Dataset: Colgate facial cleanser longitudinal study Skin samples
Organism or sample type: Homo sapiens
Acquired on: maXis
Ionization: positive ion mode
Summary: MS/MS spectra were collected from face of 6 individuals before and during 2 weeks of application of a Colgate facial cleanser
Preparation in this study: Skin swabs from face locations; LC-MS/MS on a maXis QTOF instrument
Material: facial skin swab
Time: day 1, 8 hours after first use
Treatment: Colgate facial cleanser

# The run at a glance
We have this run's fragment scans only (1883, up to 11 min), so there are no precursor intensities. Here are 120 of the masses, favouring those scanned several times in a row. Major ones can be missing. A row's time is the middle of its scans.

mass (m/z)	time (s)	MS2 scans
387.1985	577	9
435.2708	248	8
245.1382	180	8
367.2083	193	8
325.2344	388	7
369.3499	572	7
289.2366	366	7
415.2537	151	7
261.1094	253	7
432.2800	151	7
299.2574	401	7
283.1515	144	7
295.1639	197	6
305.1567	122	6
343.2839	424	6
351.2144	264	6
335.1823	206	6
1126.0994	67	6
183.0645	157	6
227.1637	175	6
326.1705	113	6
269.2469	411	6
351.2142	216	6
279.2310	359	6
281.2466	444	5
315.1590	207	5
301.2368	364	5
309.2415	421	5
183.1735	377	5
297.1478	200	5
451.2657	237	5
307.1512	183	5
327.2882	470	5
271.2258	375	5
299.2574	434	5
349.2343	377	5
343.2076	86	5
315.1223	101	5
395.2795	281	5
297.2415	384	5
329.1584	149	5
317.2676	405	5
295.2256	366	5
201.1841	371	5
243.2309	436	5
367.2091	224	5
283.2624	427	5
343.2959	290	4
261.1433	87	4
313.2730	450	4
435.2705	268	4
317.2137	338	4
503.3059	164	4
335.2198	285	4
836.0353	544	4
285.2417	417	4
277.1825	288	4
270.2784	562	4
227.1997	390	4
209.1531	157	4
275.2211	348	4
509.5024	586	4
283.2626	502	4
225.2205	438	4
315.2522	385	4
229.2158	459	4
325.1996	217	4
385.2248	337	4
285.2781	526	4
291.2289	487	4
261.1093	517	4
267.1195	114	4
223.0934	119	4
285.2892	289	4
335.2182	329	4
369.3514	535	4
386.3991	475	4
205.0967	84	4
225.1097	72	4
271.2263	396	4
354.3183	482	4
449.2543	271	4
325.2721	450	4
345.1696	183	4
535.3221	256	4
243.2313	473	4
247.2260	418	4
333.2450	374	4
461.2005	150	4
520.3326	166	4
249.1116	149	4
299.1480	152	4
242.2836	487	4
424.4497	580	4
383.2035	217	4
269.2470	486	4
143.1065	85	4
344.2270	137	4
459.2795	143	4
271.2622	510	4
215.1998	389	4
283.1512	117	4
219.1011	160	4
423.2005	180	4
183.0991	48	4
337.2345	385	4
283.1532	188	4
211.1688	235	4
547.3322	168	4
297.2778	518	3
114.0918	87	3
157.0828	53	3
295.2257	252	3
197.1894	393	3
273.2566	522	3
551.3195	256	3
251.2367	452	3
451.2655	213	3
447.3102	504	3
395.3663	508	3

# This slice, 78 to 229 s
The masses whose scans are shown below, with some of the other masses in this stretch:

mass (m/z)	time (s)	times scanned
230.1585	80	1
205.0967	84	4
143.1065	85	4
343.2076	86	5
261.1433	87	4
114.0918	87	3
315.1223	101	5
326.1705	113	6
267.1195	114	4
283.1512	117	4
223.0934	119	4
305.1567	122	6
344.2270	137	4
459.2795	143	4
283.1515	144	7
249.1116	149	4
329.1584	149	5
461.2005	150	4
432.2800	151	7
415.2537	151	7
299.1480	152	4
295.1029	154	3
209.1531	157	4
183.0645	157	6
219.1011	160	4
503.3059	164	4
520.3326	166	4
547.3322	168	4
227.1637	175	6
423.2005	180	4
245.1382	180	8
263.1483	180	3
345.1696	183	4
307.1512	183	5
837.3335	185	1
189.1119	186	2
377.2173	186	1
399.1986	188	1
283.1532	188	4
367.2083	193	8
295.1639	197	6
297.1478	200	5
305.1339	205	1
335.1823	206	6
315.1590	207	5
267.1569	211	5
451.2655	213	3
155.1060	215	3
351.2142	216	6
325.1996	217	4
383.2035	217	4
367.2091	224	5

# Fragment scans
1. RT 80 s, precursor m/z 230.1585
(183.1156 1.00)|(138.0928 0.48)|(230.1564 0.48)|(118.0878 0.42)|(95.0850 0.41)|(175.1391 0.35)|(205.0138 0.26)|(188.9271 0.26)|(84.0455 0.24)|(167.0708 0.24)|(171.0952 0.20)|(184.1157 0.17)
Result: Losses from the precursor: C2H6O to 184.1157. Small ions: 95.0850 C7H11+.

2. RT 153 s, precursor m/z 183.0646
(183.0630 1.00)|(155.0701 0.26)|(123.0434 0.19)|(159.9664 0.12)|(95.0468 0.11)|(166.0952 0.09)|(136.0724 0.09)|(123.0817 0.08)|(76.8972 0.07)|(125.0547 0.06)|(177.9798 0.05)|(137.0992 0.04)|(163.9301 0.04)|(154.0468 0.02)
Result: Likely formula C9H10O4 ([M+H]+, ion C9H11O4+).

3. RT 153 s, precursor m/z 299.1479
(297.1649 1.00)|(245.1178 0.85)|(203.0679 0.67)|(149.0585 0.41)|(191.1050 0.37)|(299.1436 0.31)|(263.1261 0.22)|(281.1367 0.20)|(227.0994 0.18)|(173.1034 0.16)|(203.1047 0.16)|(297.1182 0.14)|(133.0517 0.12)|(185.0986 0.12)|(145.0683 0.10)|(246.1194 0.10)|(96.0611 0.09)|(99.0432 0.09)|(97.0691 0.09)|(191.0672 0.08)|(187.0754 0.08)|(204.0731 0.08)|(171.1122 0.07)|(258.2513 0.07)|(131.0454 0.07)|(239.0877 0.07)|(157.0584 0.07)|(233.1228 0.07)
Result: Best ion formula, uncertain: C15H23O6+.

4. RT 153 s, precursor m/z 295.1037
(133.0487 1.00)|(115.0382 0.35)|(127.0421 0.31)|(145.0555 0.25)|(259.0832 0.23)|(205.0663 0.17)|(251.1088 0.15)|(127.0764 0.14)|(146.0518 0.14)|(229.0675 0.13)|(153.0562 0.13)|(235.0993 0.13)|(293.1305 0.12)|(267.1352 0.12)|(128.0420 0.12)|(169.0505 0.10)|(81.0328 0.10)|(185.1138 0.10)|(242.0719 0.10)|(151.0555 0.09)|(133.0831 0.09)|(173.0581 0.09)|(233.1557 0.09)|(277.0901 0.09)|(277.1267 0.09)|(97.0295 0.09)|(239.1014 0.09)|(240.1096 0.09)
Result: Best ion formula, uncertain: C11H19O9+. A better scan would help confirm this.

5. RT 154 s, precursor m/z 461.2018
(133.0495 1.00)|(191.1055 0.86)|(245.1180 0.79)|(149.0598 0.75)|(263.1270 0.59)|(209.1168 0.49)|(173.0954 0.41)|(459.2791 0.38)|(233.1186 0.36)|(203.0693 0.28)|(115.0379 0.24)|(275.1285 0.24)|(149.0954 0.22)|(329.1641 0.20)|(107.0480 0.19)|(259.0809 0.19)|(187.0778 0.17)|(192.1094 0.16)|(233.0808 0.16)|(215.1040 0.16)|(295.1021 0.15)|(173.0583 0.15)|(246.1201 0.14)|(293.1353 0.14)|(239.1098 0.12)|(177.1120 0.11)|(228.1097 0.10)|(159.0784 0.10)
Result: Likely CC(CCc1ccc(O)cc1)OC1OC(COC2OCC(O)(CO)C2O)C(O)C(O)C1O or a close isomer (C21H32O11, [M+H]+). Estimated probability 0.82.
Annotated peaks:
m/z 107.0480 C7H7O+
m/z 115.0379 C5H7O3+
m/z 133.0495 C5H9O4+
m/z 149.0598 C9H9O2+
m/z 149.0954 C10H13O+
m/z 173.0583 C11H9O2+
m/z 173.0954 C12H13O+
m/z 177.1120 C8H17O4+
m/z 191.1055 C12H15O2+
m/z 203.0693 C12H11O3+
m/z 209.1168 C12H17O3+
m/z 233.0808 C13H13O4+
m/z 245.1180 C15H17O3+
m/z 259.0809 C11H15O7+
m/z 263.1270 C15H19O4+
m/z 293.1353 C16H21O5+
m/z 295.1021 C11H19O9+
Ranked candidates for C21H32O11 [M+H]+:
0.17 CC(CCc1ccc(O)cc1)OC1OC(COC2OCC(O)(CO)C2O)C(O)C(O)C1O
0.83 other

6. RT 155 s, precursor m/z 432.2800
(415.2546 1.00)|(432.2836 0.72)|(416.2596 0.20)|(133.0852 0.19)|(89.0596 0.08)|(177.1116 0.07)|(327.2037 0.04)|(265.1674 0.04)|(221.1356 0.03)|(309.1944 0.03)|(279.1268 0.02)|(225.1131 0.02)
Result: Losses from the precursor: NH3 to 415.2546. Small ions: 89.0596 C4H9O2+.

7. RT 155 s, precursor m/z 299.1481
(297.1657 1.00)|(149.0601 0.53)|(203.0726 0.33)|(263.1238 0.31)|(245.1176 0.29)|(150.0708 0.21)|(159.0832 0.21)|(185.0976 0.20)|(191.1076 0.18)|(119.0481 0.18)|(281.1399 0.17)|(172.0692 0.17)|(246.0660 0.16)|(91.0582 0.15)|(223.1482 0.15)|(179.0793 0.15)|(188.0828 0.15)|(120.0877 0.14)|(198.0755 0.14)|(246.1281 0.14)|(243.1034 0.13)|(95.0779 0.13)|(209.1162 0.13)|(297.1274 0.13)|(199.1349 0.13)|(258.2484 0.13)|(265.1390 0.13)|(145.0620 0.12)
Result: Best ion formula, uncertain: C15H23O6+. A better scan would help confirm this. Some main peaks are unassigned, so the spectrum may be mixed.

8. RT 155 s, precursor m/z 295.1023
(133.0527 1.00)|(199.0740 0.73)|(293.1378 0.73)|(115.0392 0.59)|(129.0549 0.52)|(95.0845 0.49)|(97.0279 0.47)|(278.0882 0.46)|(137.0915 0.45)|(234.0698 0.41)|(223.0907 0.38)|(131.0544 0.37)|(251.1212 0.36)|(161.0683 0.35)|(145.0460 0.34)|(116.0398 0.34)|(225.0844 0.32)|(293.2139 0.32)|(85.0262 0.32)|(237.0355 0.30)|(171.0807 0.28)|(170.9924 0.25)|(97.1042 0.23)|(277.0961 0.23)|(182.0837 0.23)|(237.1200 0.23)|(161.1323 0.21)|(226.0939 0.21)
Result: Ion formula C11H19O9+; adduct and structure open. A better scan would help confirm this. Some main peaks are unassigned, so the spectrum may be mixed.

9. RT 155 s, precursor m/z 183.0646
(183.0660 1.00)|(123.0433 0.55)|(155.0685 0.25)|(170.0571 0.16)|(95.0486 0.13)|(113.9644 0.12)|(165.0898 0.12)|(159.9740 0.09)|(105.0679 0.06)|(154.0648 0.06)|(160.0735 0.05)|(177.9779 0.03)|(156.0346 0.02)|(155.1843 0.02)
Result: Likely formula C9H10O4 ([M+H]+, ion C9H11O4+). A better scan would help confirm this. Estimated probability 0.92.
Annotated peaks:
m/z 95.0486 C6H7O+
m/z 123.0433 C7H7O2+
m/z 183.0660 precursor
Ranked candidates for C9H10O4 [M+H]+:
0.26 Syringaldehyde, COc1cc(C=O)cc(OC)c1O
0.03 5-hydroxy-2,4-dimethoxybenzaldehyde, COc1cc(OC)c(C=O)cc1O
0.03 4-hydroxy-2,5-dimethoxybenzaldehyde, COc1cc(C=O)c(OC)cc1O
0.68 other

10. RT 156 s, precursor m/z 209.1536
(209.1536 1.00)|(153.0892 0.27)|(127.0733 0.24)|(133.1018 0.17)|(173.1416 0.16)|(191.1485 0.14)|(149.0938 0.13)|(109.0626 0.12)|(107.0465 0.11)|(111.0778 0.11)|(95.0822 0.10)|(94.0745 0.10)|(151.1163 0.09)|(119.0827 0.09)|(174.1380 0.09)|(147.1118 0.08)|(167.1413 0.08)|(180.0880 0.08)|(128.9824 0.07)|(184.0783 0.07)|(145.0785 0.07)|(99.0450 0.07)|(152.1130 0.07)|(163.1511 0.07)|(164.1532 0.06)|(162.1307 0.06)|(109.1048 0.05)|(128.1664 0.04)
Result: Likely formula C13H20O2 ([M+H]+, ion C13H21O2+).

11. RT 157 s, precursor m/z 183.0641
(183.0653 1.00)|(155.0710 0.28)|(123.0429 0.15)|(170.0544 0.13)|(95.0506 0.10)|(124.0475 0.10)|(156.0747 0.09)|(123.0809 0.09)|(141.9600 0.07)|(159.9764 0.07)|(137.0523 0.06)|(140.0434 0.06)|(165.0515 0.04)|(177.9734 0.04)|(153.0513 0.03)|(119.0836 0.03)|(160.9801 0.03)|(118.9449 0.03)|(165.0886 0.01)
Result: Likely formula C9H10O4 ([M+H]+, ion C9H11O4+).

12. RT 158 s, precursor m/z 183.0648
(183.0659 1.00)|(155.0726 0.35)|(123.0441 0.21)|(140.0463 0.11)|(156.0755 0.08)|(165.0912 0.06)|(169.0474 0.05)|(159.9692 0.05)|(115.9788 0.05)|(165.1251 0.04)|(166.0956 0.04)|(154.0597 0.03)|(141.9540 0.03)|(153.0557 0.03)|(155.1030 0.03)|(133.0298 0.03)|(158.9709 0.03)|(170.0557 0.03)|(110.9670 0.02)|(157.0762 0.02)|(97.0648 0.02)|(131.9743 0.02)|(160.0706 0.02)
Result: [M+H]+ of C9H10O4, probably Syringaldehyde, COc1cc(C=O)cc(OC)c1O.

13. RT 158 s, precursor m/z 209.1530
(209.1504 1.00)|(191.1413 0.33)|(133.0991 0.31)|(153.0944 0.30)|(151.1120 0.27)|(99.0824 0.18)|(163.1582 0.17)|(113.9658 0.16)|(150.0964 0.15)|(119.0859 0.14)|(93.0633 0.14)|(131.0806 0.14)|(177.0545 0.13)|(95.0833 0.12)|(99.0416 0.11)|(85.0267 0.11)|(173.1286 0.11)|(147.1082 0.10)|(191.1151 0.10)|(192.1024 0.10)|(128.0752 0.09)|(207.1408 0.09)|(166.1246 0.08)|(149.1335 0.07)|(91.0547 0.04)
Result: Losses from the precursor: H2O to 191.1413. Small ions: 151.1120 C10H15O+, 119.0859 C9H11+, 91.0547 C7H7+.

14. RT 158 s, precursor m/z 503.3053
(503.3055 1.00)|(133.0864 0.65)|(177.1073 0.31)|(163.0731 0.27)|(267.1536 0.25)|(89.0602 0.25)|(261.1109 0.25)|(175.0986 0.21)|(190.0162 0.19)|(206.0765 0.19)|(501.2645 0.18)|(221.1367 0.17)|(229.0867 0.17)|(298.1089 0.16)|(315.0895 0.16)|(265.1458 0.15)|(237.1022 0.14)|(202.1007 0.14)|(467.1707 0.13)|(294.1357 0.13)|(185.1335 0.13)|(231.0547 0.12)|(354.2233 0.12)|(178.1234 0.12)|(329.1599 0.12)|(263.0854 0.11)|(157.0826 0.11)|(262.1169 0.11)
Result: Ion formula C22H47O12+; adduct and structure open. A better scan would help confirm this.

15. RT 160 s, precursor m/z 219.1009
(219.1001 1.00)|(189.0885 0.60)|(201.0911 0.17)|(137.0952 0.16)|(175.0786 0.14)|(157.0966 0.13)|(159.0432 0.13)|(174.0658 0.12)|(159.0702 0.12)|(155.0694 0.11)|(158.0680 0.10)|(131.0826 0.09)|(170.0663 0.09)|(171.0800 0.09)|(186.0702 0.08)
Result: Likely formula C13H14O3 ([M+H]+, ion C13H15O3+).

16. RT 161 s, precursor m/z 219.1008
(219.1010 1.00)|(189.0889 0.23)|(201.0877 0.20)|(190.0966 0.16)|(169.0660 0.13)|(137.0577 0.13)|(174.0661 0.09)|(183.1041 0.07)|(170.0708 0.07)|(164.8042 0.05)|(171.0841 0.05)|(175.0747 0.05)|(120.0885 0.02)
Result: Ion formula C13H15O3+; adduct and structure open. A better scan would help confirm this.

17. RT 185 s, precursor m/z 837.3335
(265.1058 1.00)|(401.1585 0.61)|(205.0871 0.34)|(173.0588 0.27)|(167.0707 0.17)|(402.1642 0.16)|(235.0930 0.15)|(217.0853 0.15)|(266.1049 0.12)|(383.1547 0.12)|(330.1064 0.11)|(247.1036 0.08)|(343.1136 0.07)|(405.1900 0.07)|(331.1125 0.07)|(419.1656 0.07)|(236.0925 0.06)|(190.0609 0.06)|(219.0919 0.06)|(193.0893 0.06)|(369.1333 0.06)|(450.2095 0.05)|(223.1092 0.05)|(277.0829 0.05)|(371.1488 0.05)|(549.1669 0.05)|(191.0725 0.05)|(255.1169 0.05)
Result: Ion formula C44H53O16+; adduct and structure open. Estimated probability 1.00.
Annotated peaks:
m/z 167.0707 C9H11O3+
m/z 173.0588 C11H9O2+
m/z 217.0853 C13H13O3+
m/z 255.1169 C20H15+
m/z 265.1058 C14H17O5+
m/z 277.0829 C18H13O3+
m/z 331.1125 C25H15O+
m/z 343.1136 C26H15O+
m/z 369.1333 C21H21O6+
m/z 371.1488 C21H23O6+
m/z 383.1547 C15H27O11+
m/z 401.1585 C22H25O7+
m/z 405.1900 C22H29O7+

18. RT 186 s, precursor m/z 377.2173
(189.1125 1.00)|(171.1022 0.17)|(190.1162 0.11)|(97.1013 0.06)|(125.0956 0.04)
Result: Ion formula C18H33O8+; adduct and structure open. Estimated probability 1.00.
Annotated peaks:
m/z 97.1013 C7H13+
m/z 125.0956 C8H13O+
m/z 171.1022 C9H15O3+
m/z 189.1125 C9H17O4+

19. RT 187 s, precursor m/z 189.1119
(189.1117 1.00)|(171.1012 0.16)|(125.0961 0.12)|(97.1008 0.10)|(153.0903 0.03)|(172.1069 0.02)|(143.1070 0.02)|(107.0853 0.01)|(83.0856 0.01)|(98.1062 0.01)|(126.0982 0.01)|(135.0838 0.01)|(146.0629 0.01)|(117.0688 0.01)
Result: Level 2: Azelaic acid | C9H16O4 | [M+H]+ | O=C(O)CCCCCCCC(=O)O In shorthand, FA 9:1;O2.
Annotated peaks:
m/z 83.0856 C6H11+
m/z 97.1008 C7H13+
m/z 107.0853 C8H11+
m/z 125.0961 C8H13O+
m/z 143.1070 C8H15O2+
m/z 153.0903 C9H13O2+
m/z 171.1012 C9H15O3+
m/z 189.1117 precursor

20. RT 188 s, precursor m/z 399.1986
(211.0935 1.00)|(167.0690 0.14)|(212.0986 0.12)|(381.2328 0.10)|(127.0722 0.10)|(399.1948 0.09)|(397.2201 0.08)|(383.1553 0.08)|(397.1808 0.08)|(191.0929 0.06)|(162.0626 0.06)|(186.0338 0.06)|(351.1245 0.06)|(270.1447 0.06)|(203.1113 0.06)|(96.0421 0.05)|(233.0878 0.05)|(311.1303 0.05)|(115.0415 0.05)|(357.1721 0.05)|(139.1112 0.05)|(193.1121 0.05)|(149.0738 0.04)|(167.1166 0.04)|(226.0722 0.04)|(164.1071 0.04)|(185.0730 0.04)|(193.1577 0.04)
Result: Elutes with scan 19, and together they fit one molecule, C9H16O4, as [M+H]+ there and [2M+Na]+ here. That would make the ion C18H32NaO8+.
Annotated peaks:
m/z 127.0722 C5H12NaO2+
m/z 139.1112 C9H15O+
m/z 167.0690 C9H11O3+
m/z 193.1577 C13H21O+
m/z 211.0935 C9H16NaO4+
m/z 399.1948 precursor

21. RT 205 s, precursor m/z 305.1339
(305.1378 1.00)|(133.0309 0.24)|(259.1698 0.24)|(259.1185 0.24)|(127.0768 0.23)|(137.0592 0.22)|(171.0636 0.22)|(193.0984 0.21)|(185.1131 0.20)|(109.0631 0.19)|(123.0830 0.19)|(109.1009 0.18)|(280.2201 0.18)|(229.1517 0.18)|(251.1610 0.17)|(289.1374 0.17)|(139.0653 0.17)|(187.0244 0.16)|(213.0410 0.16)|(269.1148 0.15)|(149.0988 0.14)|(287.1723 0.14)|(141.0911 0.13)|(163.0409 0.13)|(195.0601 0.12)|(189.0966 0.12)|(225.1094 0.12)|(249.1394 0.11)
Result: Best ion formula, uncertain: C15H22NaO5+. Another ion of the same compound would help confirm this.

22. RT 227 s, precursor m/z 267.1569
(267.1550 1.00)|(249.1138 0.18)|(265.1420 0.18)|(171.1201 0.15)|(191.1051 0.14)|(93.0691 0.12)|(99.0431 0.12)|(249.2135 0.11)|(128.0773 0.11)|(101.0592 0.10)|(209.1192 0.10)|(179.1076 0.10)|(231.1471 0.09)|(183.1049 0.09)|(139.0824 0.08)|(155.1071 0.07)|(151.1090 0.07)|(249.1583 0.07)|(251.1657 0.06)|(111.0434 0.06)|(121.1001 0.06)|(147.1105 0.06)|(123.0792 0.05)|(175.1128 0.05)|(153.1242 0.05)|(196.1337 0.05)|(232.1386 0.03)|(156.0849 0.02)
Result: Losses from the precursor: C6H10O4 to 121.1001. Small ions: 155.1071 C9H15O2+.

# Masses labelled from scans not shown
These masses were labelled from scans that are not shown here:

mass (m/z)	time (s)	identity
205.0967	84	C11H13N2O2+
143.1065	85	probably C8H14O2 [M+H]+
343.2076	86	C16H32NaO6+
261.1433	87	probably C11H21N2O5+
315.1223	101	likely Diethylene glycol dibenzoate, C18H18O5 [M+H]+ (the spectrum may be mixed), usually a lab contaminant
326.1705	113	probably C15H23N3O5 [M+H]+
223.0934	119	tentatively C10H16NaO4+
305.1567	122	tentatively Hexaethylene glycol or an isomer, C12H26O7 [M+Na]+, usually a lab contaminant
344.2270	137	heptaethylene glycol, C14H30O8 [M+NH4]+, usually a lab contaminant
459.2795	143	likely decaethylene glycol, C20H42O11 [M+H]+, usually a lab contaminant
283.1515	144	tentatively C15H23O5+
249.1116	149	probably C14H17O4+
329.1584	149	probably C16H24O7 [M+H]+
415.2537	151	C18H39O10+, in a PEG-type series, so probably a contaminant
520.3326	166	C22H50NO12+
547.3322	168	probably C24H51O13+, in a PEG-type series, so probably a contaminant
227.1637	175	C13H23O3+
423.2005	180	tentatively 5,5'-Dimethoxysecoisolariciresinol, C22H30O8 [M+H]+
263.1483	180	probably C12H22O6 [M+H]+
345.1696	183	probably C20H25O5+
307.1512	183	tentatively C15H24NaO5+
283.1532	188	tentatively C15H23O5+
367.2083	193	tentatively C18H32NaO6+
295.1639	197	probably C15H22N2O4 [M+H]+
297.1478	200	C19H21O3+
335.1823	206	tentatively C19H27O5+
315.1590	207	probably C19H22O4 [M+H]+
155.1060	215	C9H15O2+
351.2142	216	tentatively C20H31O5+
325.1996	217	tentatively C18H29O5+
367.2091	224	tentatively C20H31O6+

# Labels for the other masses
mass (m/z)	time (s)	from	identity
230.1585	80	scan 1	unlabelled
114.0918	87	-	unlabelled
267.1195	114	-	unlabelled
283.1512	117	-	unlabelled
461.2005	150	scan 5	likely CC(CCc1ccc(O)cc1)OC1OC(COC2OCC(O)(CO)C2O)C(O)C(O)C1O or an isomer, C21H32O11 [M+H]+
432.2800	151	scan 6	unlabelled
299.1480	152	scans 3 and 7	tentatively C15H23O6+
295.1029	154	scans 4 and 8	tentatively C11H19O9+
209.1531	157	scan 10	probably C13H20O2 [M+H]+
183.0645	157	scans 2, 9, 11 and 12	likely Syringaldehyde, C9H10O4 [M+H]+
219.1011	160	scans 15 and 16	probably C13H14O3 [M+H]+
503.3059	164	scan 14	probably C22H47O12+, in a PEG-type series, so probably a contaminant
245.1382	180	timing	probably [M+H-H2O]+ of the molecule that gives 263.1483 (C12H22O6)
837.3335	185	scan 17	C44H53O16+
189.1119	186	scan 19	putatively Azelaic acid, C9H16O4 [M+H]+
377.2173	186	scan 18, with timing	probably [2M+H]+ of the molecule that gives 189.1119 (putatively Azelaic acid)
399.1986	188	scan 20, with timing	probably [2M+Na]+ of the molecule that gives 189.1119 (putatively Azelaic acid)
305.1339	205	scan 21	tentatively C15H22NaO5+
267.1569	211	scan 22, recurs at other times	unlabelled (perhaps background, or a peak's tail)
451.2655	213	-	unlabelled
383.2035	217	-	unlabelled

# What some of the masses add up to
- At 180 s, 2 masses probably come from one molecule, C12H22O6: 263.1483 [M+H]+ and 245.1382 [M+H-H2O]+.
- At 186 s, 3 masses probably come from one molecule, putatively Azelaic acid (C9H16O4): 189.1119 [M+H]+, 377.2173 [2M+H]+ and 399.1986 [2M+Na]+.